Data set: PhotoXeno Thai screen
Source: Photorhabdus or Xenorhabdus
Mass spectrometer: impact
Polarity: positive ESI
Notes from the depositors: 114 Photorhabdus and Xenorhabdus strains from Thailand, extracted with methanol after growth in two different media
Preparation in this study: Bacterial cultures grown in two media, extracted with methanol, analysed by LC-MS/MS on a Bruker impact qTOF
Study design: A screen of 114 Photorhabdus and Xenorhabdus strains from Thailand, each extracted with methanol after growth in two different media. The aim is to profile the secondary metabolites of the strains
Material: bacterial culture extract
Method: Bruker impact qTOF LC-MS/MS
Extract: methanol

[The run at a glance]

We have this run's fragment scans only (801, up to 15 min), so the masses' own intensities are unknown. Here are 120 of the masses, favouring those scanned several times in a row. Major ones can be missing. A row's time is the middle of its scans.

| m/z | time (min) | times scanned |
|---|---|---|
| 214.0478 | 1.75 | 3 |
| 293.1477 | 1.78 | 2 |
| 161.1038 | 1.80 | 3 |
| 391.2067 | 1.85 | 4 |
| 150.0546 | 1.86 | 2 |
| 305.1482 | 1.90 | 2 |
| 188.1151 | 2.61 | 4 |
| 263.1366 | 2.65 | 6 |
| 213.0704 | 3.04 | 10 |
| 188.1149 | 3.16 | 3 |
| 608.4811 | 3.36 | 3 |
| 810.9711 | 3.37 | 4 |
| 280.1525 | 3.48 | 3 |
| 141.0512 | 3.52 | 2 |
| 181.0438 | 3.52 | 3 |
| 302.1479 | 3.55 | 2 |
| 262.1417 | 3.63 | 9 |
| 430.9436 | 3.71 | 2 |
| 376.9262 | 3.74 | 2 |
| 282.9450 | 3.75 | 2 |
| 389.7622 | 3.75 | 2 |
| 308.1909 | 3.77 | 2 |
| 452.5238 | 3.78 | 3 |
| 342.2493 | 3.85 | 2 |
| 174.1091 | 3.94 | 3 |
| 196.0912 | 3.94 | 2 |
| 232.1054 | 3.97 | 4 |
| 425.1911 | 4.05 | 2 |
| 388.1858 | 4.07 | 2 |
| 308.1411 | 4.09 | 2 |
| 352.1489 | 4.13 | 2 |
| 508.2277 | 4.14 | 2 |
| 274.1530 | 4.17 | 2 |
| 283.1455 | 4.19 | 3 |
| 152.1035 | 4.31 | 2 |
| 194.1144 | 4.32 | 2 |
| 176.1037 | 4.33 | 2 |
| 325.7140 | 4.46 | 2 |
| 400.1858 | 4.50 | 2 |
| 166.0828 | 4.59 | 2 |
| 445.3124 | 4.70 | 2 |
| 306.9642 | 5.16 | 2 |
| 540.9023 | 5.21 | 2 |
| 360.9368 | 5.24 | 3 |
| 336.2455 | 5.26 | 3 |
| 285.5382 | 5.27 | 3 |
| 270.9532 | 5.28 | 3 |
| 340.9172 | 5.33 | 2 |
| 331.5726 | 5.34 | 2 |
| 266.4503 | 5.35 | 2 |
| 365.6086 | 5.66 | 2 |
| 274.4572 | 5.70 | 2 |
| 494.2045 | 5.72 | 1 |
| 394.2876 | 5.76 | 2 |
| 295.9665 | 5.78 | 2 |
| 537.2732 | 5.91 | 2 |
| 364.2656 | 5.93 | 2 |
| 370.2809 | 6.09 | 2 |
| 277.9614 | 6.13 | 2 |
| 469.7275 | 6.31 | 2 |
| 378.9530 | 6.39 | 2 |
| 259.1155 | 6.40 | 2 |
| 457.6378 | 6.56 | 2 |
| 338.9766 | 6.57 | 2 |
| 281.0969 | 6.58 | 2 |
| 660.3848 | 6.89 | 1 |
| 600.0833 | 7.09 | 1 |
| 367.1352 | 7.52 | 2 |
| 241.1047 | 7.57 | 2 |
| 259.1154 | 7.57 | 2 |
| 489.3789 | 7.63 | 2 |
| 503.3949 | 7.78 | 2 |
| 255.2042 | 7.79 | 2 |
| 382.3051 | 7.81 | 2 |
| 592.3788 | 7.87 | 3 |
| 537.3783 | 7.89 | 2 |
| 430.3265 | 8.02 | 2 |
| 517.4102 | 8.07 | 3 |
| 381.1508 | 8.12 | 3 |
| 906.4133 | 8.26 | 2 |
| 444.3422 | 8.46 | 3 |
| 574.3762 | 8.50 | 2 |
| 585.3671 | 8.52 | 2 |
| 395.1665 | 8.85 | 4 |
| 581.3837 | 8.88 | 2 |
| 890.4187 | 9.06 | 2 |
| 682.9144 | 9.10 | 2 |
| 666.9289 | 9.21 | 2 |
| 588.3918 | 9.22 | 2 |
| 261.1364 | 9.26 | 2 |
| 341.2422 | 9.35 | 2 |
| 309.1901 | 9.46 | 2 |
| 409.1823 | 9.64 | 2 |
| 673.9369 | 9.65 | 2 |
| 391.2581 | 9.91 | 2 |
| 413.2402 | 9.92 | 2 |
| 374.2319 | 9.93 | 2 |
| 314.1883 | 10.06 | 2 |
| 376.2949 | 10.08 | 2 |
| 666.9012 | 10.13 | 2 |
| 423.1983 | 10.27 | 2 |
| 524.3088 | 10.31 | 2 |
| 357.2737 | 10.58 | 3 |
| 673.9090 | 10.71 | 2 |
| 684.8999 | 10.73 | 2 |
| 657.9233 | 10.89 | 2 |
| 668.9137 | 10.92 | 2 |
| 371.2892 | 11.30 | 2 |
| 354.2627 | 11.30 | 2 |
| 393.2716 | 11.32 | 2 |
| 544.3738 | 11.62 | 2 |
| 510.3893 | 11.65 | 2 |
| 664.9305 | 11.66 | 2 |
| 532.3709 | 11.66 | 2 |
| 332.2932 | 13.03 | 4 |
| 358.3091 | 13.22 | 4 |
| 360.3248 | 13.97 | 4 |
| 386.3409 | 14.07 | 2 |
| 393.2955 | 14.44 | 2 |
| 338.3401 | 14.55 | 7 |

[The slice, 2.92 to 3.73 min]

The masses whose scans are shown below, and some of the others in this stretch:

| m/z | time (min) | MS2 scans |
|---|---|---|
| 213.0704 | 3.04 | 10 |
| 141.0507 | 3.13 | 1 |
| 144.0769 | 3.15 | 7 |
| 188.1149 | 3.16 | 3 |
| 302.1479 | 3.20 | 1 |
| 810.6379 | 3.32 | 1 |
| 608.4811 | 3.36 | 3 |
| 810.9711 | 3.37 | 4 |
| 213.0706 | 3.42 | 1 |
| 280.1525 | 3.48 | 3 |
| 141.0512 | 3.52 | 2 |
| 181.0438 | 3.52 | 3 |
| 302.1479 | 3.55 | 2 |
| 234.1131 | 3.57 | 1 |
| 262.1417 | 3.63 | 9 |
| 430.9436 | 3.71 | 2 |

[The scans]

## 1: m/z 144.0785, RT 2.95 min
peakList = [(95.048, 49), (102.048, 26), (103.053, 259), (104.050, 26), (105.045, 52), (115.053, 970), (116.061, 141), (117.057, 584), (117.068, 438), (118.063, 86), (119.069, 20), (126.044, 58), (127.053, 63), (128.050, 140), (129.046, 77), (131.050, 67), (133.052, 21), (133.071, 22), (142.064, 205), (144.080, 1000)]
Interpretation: Precursor loses HCN to 117.068. By mass alone: 142.064 C10H8N+, 127.053 C10H7+, 115.053 C9H7+, 103.053 C8H7+.

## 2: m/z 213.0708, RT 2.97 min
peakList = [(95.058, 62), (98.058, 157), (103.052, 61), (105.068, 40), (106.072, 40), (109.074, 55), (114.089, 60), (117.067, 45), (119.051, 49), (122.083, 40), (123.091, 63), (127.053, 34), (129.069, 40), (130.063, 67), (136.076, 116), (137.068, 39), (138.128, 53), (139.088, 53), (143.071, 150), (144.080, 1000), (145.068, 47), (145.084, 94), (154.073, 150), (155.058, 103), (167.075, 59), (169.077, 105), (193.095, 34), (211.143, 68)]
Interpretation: No annotation.

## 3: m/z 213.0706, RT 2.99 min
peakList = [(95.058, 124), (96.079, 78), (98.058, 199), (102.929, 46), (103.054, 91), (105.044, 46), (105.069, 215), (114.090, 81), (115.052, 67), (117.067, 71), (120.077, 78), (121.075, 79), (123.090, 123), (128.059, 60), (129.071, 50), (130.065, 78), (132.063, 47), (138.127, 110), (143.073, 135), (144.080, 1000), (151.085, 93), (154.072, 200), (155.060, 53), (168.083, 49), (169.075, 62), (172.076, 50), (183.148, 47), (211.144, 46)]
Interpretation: By mass alone: 103.054 C8H7+.

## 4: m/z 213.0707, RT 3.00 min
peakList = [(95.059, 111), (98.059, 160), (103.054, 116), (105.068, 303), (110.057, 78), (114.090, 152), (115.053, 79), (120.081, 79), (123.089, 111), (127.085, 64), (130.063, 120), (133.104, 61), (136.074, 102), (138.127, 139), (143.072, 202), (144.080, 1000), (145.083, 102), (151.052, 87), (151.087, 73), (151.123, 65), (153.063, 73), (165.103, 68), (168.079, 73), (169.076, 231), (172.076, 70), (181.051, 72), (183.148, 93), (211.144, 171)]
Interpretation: By mass alone: 120.081 C8H10N+, 115.053 C9H7+, 103.054 C8H7+.

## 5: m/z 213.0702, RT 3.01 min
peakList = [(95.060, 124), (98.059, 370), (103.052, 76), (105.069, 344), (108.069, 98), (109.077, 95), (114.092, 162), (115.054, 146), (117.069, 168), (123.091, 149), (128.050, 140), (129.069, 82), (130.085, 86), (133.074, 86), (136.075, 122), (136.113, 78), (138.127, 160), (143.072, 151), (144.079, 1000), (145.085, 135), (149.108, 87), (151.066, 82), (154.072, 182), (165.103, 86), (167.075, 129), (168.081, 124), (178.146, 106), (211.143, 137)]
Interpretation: By mass alone: 136.075 C8H10NO+, 129.069 C10H9+, 123.091 C7H11N2+, 117.069 C9H9+, 95.060 C5H7N2+.

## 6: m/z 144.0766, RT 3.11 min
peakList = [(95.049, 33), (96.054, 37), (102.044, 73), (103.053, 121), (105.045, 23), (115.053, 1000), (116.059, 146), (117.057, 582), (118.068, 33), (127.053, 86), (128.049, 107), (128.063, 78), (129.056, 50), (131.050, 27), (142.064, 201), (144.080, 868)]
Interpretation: No confident match or formula.

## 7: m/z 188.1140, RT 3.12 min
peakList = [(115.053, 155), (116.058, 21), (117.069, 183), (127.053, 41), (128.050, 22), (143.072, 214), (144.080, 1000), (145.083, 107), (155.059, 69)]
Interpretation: No confident match or formula.

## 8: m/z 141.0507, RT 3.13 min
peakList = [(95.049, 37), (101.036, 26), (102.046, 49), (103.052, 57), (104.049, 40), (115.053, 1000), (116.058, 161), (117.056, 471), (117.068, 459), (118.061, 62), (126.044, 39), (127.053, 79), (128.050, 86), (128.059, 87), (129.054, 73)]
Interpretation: No annotation.

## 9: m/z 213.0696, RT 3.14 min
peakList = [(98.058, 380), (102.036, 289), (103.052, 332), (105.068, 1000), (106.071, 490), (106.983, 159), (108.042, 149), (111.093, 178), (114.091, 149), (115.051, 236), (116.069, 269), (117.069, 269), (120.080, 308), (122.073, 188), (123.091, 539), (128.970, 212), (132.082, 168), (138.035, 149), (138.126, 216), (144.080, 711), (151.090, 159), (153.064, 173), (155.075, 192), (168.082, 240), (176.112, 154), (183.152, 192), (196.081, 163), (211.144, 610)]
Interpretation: By mass alone: 123.091 C7H11N2+, 120.080 C8H10N+, 117.069 C9H9+, 105.068 C8H9+. Commonly read as 120.080 (phenylalanine immonium), though other structures fit.

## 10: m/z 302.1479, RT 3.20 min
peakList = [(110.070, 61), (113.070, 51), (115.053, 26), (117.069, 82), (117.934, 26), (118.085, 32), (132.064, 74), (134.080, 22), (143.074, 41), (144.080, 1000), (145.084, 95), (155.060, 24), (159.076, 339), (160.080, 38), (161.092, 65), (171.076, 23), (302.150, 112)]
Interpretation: Tentative composition C16H20N3O3+. A better scan would help confirm this.
Candidates for C16H19N3O3 [M+H]+, with the chance of each: prolyltryptophan, O=C(O)C(Cc1c[nH]c2ccccc12)NC(=O)C1CCCN1: 16% | other: 84%
Peak assignments: 302.150 = C16H20N3O3+ (precursor) | 132.064 = C5H10NO3+ | 117.069 = C9H9+ | 113.070 = C5H9N2O+ | 110.070 = C5H8N3+

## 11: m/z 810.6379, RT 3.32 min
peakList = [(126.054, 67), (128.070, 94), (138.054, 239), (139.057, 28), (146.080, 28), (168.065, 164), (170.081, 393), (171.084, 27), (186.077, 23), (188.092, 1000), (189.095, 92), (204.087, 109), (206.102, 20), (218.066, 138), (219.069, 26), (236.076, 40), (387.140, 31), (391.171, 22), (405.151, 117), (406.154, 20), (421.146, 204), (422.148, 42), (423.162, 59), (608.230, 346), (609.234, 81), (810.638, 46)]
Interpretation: By mass alone: 138.054 C7H8NO2+, 128.070 C6H10NO2+, 126.054 C6H8NO2+.

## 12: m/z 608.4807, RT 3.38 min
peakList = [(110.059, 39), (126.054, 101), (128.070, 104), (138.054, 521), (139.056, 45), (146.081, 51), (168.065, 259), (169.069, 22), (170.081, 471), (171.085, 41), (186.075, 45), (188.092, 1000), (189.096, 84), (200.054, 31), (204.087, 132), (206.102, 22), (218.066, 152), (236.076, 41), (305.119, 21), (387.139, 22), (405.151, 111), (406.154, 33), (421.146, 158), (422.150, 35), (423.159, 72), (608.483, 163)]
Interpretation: By mass alone: 138.054 C7H8NO2+, 128.070 C6H10NO2+, 126.054 C6H8NO2+.

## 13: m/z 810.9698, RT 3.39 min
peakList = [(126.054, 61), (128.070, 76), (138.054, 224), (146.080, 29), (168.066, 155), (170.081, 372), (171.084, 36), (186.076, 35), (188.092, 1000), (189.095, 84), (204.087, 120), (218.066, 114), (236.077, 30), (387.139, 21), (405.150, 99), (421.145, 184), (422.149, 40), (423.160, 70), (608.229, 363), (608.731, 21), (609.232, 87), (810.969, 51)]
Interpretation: By mass alone: 138.054 C7H8NO2+, 128.070 C6H10NO2+, 126.054 C6H8NO2+.

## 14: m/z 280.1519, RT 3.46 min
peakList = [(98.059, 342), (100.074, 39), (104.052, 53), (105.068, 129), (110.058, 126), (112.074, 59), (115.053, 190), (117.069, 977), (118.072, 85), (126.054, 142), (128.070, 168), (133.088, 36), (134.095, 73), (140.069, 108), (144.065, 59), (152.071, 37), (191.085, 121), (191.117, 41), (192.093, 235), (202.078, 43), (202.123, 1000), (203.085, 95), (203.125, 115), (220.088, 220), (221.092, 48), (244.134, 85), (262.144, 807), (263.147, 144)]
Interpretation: Tentative composition C15H22NO4+.

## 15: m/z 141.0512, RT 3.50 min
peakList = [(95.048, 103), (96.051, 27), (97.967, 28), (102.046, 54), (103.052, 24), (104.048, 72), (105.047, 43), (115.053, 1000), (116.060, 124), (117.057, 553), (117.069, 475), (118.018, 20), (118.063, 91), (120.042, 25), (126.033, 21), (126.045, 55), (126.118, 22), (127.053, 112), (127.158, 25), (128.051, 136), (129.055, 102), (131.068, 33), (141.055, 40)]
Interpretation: No annotation.

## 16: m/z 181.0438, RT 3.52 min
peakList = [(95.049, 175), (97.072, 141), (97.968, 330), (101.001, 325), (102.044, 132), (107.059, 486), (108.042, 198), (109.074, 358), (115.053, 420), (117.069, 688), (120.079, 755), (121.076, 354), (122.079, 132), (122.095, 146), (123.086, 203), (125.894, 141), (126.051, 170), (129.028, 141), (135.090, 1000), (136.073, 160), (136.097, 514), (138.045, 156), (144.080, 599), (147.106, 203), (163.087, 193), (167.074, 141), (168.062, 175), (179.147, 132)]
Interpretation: By mass alone: 95.049 C6H7O+.

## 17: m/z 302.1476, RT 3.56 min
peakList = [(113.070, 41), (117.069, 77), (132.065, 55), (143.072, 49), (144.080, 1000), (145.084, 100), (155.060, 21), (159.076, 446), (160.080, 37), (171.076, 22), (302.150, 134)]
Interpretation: By mass alone: 132.065 C5H10NO3+, 117.069 C9H9+. Candidate ion formulas, none certain: C12H26NNaO4P+ 0.12.

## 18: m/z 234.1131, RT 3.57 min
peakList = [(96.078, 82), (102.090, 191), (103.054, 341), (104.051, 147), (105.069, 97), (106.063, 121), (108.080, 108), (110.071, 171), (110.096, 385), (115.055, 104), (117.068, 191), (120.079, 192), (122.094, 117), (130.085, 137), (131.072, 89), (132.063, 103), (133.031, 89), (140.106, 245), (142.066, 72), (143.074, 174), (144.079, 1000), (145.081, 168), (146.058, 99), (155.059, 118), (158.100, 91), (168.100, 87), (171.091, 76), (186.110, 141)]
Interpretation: Precursor loses CH4S to 186.110. By mass alone: 140.106 C8H14NO+, 110.096 C7H12N+, 108.080 C7H10N+, 105.069 C8H9+, 103.054 C8H7+.

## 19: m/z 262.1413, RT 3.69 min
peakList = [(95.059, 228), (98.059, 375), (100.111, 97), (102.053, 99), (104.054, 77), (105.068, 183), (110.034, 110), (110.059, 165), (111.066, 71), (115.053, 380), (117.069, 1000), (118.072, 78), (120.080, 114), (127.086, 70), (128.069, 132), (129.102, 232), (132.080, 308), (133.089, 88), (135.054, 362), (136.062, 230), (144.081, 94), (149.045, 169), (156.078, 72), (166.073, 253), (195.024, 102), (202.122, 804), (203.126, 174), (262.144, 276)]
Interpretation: By mass alone: 132.080 C9H10N+, 127.086 C6H11N2O+, 120.080 C8H10N+, 117.069 C9H9+, 115.053 C9H7+, 110.059 C6H8NO+, 105.068 C8H9+, 100.111 C6H14N+, 95.059 C5H7N2+.

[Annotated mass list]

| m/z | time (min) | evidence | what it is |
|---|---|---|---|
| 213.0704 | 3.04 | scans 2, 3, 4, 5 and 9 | not assigned |
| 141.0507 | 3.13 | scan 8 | not assigned |
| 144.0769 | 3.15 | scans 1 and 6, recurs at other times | not assigned (perhaps background, or a peak's tail) |
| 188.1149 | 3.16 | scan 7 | not assigned |
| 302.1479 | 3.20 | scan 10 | tentatively C16H20N3O3+ |
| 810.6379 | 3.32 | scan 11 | not assigned |
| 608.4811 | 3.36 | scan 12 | not assigned |
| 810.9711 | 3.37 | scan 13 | not assigned |
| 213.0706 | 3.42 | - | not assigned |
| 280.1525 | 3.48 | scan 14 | tentatively C15H22NO4+ |
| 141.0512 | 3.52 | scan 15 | not assigned |
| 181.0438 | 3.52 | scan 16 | not assigned |
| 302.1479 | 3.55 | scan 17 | not assigned |
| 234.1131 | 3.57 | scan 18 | not assigned |
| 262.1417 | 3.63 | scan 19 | not assigned |
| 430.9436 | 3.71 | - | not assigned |